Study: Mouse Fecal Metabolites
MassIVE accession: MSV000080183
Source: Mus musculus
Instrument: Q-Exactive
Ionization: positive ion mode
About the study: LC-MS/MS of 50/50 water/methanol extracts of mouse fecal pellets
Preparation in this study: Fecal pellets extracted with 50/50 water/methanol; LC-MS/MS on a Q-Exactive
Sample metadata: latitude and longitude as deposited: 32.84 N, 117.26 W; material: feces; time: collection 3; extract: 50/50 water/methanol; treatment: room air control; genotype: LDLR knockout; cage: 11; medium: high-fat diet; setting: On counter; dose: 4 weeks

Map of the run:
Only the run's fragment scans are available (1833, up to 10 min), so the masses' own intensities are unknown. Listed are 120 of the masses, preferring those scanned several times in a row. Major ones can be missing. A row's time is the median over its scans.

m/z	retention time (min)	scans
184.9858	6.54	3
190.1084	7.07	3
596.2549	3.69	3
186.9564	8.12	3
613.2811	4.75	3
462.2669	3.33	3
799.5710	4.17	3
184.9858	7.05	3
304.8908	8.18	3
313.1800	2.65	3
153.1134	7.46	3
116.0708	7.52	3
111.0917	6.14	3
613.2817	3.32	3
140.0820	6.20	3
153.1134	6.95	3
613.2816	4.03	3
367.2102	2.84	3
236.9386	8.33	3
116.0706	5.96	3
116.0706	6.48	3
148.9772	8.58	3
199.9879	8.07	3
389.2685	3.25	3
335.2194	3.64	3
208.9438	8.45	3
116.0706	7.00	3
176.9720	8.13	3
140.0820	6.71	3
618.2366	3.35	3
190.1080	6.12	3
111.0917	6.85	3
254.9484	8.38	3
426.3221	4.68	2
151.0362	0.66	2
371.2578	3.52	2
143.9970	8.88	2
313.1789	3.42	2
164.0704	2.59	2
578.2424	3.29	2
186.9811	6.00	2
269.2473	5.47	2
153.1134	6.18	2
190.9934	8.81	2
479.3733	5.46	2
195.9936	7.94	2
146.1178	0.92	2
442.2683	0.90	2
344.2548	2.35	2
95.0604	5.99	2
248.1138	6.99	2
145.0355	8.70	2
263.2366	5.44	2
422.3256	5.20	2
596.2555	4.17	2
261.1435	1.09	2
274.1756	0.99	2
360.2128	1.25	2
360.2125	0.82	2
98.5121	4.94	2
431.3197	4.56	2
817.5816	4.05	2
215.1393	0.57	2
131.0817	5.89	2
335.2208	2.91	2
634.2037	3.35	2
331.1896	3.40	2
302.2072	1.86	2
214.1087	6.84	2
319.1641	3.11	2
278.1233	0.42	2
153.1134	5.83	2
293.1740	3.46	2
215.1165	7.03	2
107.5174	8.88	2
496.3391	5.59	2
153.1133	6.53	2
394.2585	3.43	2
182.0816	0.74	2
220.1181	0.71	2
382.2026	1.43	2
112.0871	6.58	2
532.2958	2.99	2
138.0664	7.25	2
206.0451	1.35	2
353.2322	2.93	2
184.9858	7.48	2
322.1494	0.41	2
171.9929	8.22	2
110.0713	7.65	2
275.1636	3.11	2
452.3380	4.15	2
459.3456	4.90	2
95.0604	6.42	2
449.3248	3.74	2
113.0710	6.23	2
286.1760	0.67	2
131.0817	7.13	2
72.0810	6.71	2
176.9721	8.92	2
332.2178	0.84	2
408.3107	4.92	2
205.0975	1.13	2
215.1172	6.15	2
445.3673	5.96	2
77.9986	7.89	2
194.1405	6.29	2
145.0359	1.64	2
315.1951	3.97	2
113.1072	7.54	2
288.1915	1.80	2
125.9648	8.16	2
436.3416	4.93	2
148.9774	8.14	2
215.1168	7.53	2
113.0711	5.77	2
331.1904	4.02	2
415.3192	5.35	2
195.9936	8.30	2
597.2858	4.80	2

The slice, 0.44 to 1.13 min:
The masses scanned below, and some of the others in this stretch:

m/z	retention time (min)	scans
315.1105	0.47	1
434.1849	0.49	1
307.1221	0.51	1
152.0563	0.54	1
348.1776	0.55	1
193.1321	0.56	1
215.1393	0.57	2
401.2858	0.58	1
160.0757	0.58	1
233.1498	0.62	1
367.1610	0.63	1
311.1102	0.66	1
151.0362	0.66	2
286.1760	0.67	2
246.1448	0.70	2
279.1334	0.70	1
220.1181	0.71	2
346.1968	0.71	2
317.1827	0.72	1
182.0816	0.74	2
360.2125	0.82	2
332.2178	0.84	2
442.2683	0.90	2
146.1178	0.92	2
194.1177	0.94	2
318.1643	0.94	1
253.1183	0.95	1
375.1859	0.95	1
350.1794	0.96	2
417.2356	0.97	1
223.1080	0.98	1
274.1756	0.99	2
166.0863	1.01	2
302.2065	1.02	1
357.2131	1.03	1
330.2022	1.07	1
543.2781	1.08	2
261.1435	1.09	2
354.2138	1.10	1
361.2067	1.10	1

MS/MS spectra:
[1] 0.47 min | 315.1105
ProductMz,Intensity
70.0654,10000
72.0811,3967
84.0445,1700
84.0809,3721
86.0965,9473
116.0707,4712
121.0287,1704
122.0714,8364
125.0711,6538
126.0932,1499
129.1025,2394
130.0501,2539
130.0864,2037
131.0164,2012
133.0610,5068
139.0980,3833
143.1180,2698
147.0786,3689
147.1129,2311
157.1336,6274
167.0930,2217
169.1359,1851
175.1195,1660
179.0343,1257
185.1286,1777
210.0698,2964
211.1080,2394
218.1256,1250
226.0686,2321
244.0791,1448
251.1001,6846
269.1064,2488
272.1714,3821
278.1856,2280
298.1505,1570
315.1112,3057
Losses from the precursor: CH2O2 to 269.1064. Low-mass fragments fit 130.0501 C5H8NO3+, 116.0707 C5H10NO2+, 86.0965 C5H12N+, 84.0809 C5H10N+, 84.0445 C4H6NO+, 72.0811 C4H10N+, 70.0654 C4H8N+. Commonly read as 86.0965 (leucine or isoleucine immonium), 84.0809 (lysine or pipecolate immonium), 84.0445 (glutamate or glutamine fragment), though other structures fit. Formula: undetermined. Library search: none.

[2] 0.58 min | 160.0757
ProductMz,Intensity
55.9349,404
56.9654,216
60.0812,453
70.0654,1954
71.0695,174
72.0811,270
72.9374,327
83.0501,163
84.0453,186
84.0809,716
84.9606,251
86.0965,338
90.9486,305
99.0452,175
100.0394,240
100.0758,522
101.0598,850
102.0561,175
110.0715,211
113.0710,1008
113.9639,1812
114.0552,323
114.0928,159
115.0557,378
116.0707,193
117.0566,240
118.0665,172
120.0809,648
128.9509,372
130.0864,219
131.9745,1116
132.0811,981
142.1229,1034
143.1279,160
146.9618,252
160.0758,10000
C10H10NO+; most likely C10H9NO as [M+H]+. No structure assigned.

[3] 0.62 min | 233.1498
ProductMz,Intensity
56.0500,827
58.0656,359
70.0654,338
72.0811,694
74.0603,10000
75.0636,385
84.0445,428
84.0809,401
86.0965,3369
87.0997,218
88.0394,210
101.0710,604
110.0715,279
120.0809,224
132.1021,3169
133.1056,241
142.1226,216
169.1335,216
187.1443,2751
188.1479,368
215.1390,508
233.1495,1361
C10H21N2O4+; most likely C10H20N2O4 as [M+H]+. No structure assigned. Confidence 0.97. Likely class: Carboxylic acids and derivatives.
Assigned peaks:
  233.1495 = C10H21N2O4+ (precursor)
  215.1390 = C10H19N2O3+ (H2O lost)
  187.1443 = C9H19N2O2+ (CH2O2 lost)
  132.1021 = C6H14NO2+
  101.0710 = C4H9N2O+
  86.0965 = C5H12N+
  84.0809 = C5H10N+
  84.0445 = C4H6NO+
  74.0603 = C3H8NO+
  72.0811 = C4H10N+
  56.0500 = C3H6N+

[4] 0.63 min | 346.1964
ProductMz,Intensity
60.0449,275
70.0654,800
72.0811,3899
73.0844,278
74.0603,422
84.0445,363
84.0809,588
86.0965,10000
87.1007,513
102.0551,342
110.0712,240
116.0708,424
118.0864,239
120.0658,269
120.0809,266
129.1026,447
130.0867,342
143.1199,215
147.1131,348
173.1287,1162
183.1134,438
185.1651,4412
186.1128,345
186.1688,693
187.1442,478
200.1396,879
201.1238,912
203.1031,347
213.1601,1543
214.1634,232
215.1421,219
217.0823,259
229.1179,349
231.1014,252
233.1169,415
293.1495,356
C15H28N3O6+; most likely C15H27N3O6 as [M+H]+. No structure assigned. Confidence 0.96.
Assigned peaks:
  233.1169 = C14H17O3+
  213.1601 = C11H21N2O2+
  201.1238 = C9H17N2O3+
  200.1396 = C9H18N3O2+
  187.1442 = C9H19N2O2+
  185.1651 = C10H21N2O+
  183.1134 = C9H15N2O2+
  173.1287 = C8H17N2O2+
  129.1026 = C6H13N2O+
  116.0708 = C5H10NO2+
  86.0965 = C5H12N+
  84.0809 = C5H10N+
  74.0603 = C3H8NO+
  72.0811 = C4H10N+
  70.0654 = C4H8N+
Ranked candidates for C15H27N3O6 [M+H]+:
  Val-Leu-Asp, CC(C)CC(NC(=O)C(N)C(C)C)C(=O)NC(CC(=O)O)C(=O)O, p=11%
  Val-Ile-Asp, CCC(C)C(NC(=O)C(N)C(C)C)C(=O)NC(CC(=O)O)C(=O)O, p=5%
  Leu-Val-Asp, CC(C)CC(N)C(=O)NC(C(=O)NC(CC(=O)O)C(=O)O)C(C)C, p=3%
  none of these, p=81%

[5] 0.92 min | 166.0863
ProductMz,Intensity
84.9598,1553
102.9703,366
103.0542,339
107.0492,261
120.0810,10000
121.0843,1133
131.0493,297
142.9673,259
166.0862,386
The ion is C9H12NO2+. May be an in-source fragment. Confidence 1.00.
Assigned peaks:
  166.0862 = C9H12NO2+ (precursor)
  120.0810 = C8H10N+ (CH2O2 lost)

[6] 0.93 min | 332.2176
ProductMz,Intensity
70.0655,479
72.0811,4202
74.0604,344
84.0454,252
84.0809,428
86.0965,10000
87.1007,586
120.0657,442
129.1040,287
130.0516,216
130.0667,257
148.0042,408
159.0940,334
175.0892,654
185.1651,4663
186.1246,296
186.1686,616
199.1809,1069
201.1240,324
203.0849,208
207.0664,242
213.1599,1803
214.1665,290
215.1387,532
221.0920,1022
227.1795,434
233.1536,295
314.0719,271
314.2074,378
C15H30N3O5+; most likely C15H29N3O5 as [M+H]+. No structure assigned. Confidence 0.98.
Assigned peaks:
  215.1387 = C10H19N2O3+
  213.1599 = C11H21N2O2+
  199.1809 = C11H23N2O+
  185.1651 = C10H21N2O+
  120.0657 = C4H10NO3+
  86.0965 = C5H12N+
  84.0809 = C5H10N+
  72.0811 = C4H10N+
  70.0655 = C4H8N+
Ranked candidates for C15H29N3O5 [M+H]+:
  Leu-Val-Thr, CC(C)CC(N)C(=O)NC(C(=O)NC(C(=O)O)C(C)O)C(C)C, p=9%
  Ile-Val-Thr, CCC(C)C(N)C(=O)NC(C(=O)NC(C(=O)O)C(C)O)C(C)C, p=3%
  none of these, p=88%

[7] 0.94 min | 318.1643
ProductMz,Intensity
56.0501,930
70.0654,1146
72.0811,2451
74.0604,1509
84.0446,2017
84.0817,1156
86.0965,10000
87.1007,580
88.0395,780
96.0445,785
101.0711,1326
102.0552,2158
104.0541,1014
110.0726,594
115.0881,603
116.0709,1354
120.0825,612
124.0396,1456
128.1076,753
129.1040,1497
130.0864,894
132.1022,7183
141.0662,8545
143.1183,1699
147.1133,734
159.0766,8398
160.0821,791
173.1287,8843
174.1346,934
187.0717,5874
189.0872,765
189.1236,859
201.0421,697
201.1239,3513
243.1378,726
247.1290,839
C13H24N3O6+; most likely C13H23N3O6 as [M+H]+. No structure assigned. Confidence 1.00.
Assigned peaks:
  247.1290 = C10H19N2O5+ (C3H5NO lost)
  201.1239 = C9H17N2O3+
  189.1236 = C8H17N2O3+
  189.0872 = C7H13N2O4+
  187.0717 = C7H11N2O4+
  173.1287 = C8H17N2O2+
  159.0766 = C6H11N2O3+
  147.1133 = C6H15N2O2+
  143.1183 = C7H15N2O+
  141.0662 = C6H9N2O2+
  132.1022 = C6H14NO2+
  130.0864 = C6H12NO2+
  128.1076 = C7H14NO+
  124.0396 = C6H6NO2+
  116.0709 = C5H10NO2+
  102.0552 = C4H8NO2+
  101.0711 = C4H9N2O+
  96.0445 = C5H6NO+
  88.0395 = C3H6NO2+
  86.0965 = C5H12N+
  84.0817 = C5H10N+
  84.0446 = C4H6NO+
  74.0604 = C3H8NO+
  72.0811 = C4H10N+
  70.0654 = C4H8N+
  56.0501 = C3H6N+

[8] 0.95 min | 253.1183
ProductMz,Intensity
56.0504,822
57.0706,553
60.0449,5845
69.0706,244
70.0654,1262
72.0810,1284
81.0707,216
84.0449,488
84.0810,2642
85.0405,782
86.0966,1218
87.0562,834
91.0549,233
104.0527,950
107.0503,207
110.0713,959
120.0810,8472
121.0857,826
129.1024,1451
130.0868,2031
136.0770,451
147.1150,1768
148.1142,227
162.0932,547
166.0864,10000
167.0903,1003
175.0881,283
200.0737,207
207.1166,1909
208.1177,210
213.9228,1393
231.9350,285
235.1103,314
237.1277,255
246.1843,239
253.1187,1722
Level 2: Ser-phe | C12H16N2O4 | [M+H]+ | NC(CO)C(=O)NC(Cc1ccccc1)C(=O)O.
Assigned peaks:
  253.1187 = C12H17N2O4+ (precursor)
  166.0864 = C9H12NO2+ from *NC(Cc1ccccc1)C(=O)O
  136.0770 = C8H10NO+
  130.0868 = C6H12NO2+
  129.1024 = C6H13N2O+
  120.0810 = C8H10N+ phenylalanine immonium
  87.0562 = C3H7N2O+
  86.0966 = C5H12N+
  84.0810 = C5H10N+
  84.0449 = C4H6NO+
  81.0707 = C6H9+
  72.0810 = C4H10N+
  70.0654 = C4H8N+
  69.0706 = C5H9+
  60.0449 = C2H6NO+
  57.0706 = C4H9+
  56.0504 = C3H6N+

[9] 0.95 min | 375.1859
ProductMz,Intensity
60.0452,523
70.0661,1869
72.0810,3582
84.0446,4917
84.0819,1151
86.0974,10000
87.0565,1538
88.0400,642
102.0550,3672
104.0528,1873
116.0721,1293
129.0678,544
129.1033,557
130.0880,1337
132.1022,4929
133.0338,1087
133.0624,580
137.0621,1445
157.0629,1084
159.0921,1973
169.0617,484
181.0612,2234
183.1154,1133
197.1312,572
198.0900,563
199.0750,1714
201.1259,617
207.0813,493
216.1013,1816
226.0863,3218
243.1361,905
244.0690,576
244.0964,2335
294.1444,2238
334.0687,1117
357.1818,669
C15H27N4O7+; most likely C15H26N4O7 as [M+H]+. No structure assigned. Confidence 0.95.
Assigned peaks:
  294.1444 = C14H20N3O4+
  244.0964 = C14H14NO3+
  226.0863 = C14H12NO2+
  216.1013 = C13H14NO2+
  199.0750 = C13H11O2+
  181.0612 = C8H9N2O3+
  169.0617 = C7H9N2O3+
  159.0921 = C10H11N2+
  132.1022 = C6H14NO2+
  129.1033 = C6H13N2O+
  102.0550 = C4H8NO2+
  88.0400 = C3H6NO2+
  87.0565 = C3H7N2O+
  86.0974 = C5H12N+
  84.0819 = C5H10N+
  84.0446 = C4H6NO+
  72.0810 = C4H10N+
  70.0661 = C4H8N+
  60.0452 = C2H6NO+
Ranked candidates for C15H26N4O7 [M+H]+:
  Asn-Glu-Ile, CCC(C)C(NC(=O)C(CCC(=O)O)NC(=O)C(N)CC(N)=O)C(=O)O, p=9%
  Asn-Glu-Leu, CC(C)CC(NC(=O)C(CCC(=O)O)NC(=O)C(N)CC(N)=O)C(=O)O, p=6%
  none of these, p=85%

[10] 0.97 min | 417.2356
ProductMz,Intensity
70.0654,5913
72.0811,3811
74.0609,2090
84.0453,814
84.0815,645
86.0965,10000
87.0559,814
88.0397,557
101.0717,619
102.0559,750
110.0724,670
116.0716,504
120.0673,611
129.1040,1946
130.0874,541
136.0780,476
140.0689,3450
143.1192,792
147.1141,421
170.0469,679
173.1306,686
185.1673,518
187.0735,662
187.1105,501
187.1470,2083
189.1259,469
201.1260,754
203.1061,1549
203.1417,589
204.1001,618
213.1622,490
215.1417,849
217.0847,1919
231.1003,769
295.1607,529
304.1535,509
C18H33N4O7+; most likely C18H32N4O7 as [M+H]+. No structure assigned. Confidence 0.91.
Assigned peaks:
  304.1535 = C17H22NO4+
  295.1607 = C10H23N4O6+
  213.1622 = C16H21+
  203.1061 = C13H15O2+
  187.1470 = C14H19+
  147.1141 = C6H15N2O2+
  143.1192 = C7H15N2O+
  130.0874 = C6H12NO2+
  116.0716 = C5H10NO2+
  102.0559 = C4H8NO2+
  101.0717 = C4H9N2O+
  88.0397 = C3H6NO2+
  87.0559 = C3H7N2O+
  86.0965 = C5H12N+
  84.0815 = C5H10N+
  84.0453 = C4H6NO+
  74.0609 = C3H8NO+
  72.0811 = C4H10N+
  70.0654 = C4H8N+

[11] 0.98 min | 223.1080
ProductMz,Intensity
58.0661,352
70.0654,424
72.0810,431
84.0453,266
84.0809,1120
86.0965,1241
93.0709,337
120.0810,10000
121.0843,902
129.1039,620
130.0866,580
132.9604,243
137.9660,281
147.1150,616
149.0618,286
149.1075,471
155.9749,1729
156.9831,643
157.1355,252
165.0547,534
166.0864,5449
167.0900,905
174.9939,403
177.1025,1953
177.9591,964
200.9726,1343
Tentative: Glycyl-L-phenylalanine (C11H14N2O3, [M+H]+), NCC(=O)NC(Cc1ccccc1)C(=O)O, or a close isomer.
Assigned peaks:
  177.1025 = C10H13N2O+ (CH2O2 lost)
  166.0864 = C9H12NO2+ (C2H3NO lost)
  165.0547 = C9H9O3+ (C2H6N2 lost)
  120.0810 = C8H10N+
  93.0709 = C7H9+
  86.0965 = C5H12N+
  84.0809 = C5H10N+
  72.0810 = C4H10N+
  70.0654 = C4H8N+
  58.0661 = C3H8N+

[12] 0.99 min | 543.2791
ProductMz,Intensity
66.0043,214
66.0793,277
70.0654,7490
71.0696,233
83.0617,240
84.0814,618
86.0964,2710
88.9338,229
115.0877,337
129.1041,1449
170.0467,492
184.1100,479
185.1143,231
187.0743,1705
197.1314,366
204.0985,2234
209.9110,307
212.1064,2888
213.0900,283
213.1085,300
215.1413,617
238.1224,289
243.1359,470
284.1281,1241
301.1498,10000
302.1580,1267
C23H39N6O9+; most likely C23H38N6O9 as [M+H]+. No structure assigned. Confidence 0.90.
Assigned peaks:
  284.1281 = C17H18NO3+
  212.1064 = C14H14NO+
  204.0985 = C7H14N3O4+
  86.0964 = C5H12N+
  84.0814 = C5H10N+
  70.0654 = C4H8N+

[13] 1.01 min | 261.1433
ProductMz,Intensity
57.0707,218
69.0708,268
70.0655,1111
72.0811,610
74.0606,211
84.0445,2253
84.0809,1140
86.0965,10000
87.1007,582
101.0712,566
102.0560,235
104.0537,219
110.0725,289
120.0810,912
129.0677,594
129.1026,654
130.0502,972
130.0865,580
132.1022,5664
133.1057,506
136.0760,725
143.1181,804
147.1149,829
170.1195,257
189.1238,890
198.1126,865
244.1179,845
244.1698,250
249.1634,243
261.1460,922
Tentative: gamma-Glutamylleucine (C11H20N2O5, [M+H]+), CC(C)CC(N=C(O)CCC(N)C(=O)O)C(=O)O, or a close isomer.
Assigned peaks:
  261.1460 = C11H21N2O5+ (precursor)
  244.1179 = C11H18NO5+ (NH3 lost)
  198.1126 = C10H16NO3+ (CH5NO2 lost)
  132.1022 = C6H14NO2+
  130.0502 = C5H8NO3+
  102.0560 = C4H8NO2+
  86.0965 = C5H12N+
  84.0445 = C4H6NO+

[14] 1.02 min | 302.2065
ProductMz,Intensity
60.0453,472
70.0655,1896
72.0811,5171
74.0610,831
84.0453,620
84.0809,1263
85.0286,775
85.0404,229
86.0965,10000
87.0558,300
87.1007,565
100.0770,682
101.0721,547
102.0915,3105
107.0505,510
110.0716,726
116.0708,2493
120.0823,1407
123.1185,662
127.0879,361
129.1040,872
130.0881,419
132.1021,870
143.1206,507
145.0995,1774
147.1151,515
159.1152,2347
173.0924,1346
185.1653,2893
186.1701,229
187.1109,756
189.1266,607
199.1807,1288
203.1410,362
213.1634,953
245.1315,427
C14H28N3O4+; most likely C14H27N3O4 as [M+H]+. No structure assigned. Confidence 0.95.
Assigned peaks:
  199.1807 = C11H23N2O+
  189.1266 = C13H17O+
  187.1109 = C13H15O+
  185.1653 = C10H21N2O+
  173.0924 = C7H13N2O3+
  132.1021 = C6H14NO2+
  116.0708 = C5H10NO2+
  110.0716 = C5H8N3+
  102.0915 = C5H12NO+
  101.0721 = C4H9N2O+
  100.0770 = C5H10NO+
  86.0965 = C5H12N+
  85.0286 = C4H5O2+
  84.0809 = C5H10N+
  84.0453 = C4H6NO+
  74.0610 = C3H8NO+
  72.0811 = C4H10N+
  70.0655 = C4H8N+
  60.0453 = C2H6NO+
Ranked candidates for C14H27N3O4 [M+H]+:
  Ile-Val-Ala, CCC(C)C(N)C(=O)NC(C(=O)NC(C)C(=O)O)C(C)C, p=6%
  Val-Ile-Ala, CCC(C)C(NC(=O)C(N)C(C)C)C(=O)NC(C)C(=O)O, p=4%
  none of these, p=90%

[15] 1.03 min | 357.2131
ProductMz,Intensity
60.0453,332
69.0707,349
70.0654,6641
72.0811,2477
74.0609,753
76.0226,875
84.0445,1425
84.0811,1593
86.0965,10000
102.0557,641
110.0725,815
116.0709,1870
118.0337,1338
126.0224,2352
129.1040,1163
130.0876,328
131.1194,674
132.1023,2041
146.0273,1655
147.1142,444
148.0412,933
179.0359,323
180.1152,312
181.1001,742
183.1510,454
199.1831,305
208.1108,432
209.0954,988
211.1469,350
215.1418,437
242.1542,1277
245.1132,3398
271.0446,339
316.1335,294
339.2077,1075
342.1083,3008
C16H29N4O5+; most likely C16H28N4O5 as [M+H]+. No structure assigned. Confidence 0.96.
Assigned peaks:
  245.1132 = C10H17N2O5+
  208.1108 = C15H14N+
  181.1001 = C14H13+
  132.1023 = C6H14NO2+
  116.0709 = C5H10NO2+
  102.0557 = C4H8NO2+
  86.0965 = C5H12N+
  84.0811 = C5H10N+
  84.0445 = C4H6NO+
  74.0609 = C3H8NO+
  72.0811 = C4H10N+
  70.0654 = C4H8N+

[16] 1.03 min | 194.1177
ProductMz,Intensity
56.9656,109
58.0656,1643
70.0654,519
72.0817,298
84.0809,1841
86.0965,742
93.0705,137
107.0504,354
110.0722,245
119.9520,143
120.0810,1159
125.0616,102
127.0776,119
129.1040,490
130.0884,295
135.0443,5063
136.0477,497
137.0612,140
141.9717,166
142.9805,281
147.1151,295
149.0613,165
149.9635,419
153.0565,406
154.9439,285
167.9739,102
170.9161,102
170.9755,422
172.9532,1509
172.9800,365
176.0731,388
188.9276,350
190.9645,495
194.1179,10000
The ion is C11H16NO2+. Confidence 0.99.
Assigned peaks:
  194.1179 = C11H16NO2+ (precursor)
  135.0443 = C8H7O2+ (C3H9N lost)
  120.0810 = C8H10N+ (C3H6O2 lost)
  107.0504 = C7H7O+ (C4H9NO lost)
  86.0965 = C5H12N+
  84.0809 = C5H10N+
  72.0817 = C4H10N+
  70.0654 = C4H8N+
  58.0656 = C3H8N+

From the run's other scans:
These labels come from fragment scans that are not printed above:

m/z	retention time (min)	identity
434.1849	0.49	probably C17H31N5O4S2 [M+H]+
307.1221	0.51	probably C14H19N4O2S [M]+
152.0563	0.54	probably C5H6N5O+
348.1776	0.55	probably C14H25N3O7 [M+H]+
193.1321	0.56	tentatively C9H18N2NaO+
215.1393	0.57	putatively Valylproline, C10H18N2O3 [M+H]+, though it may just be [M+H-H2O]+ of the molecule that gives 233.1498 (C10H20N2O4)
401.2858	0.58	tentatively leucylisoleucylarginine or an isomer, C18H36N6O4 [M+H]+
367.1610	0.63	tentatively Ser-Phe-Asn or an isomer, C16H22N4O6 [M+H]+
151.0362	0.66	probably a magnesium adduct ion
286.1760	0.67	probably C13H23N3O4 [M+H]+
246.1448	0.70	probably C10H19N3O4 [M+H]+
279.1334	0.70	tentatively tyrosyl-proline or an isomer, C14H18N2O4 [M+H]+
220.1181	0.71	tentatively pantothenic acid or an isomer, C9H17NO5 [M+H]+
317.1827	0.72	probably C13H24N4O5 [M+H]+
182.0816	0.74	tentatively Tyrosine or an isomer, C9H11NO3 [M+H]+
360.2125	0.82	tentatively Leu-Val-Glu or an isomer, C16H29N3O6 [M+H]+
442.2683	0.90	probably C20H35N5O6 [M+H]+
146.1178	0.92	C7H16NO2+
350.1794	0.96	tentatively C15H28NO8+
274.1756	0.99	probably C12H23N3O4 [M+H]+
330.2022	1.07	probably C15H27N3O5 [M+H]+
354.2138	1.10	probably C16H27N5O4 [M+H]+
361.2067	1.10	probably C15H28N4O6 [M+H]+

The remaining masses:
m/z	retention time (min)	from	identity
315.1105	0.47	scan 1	not assigned
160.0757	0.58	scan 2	probably C10H9NO [M+H]+
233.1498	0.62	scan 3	probably C10H20N2O4 [M+H]+
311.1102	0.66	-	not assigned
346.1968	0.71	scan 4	probably C15H27N3O6 [M+H]+
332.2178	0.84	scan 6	probably C15H29N3O5 [M+H]+
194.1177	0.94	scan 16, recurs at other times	C11H16NO2+ (perhaps background, or a peak's tail)
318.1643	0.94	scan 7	probably C13H23N3O6 [M+H]+
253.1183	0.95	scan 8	putatively Ser-phe, C12H16N2O4 [M+H]+
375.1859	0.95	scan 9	probably C15H26N4O7 [M+H]+
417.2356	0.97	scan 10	probably C18H32N4O7 [M+H]+
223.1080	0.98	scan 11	tentatively Glycyl-L-phenylalanine or an isomer, C11H14N2O3 [M+H]+
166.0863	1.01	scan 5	C9H12NO2+
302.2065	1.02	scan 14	probably C14H27N3O4 [M+H]+
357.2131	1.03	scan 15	probably C16H28N4O5 [M+H]+
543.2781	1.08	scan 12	probably C23H38N6O9 [M+H]+
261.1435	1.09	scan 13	tentatively gamma-Glutamylleucine or an isomer, C11H20N2O5 [M+H]+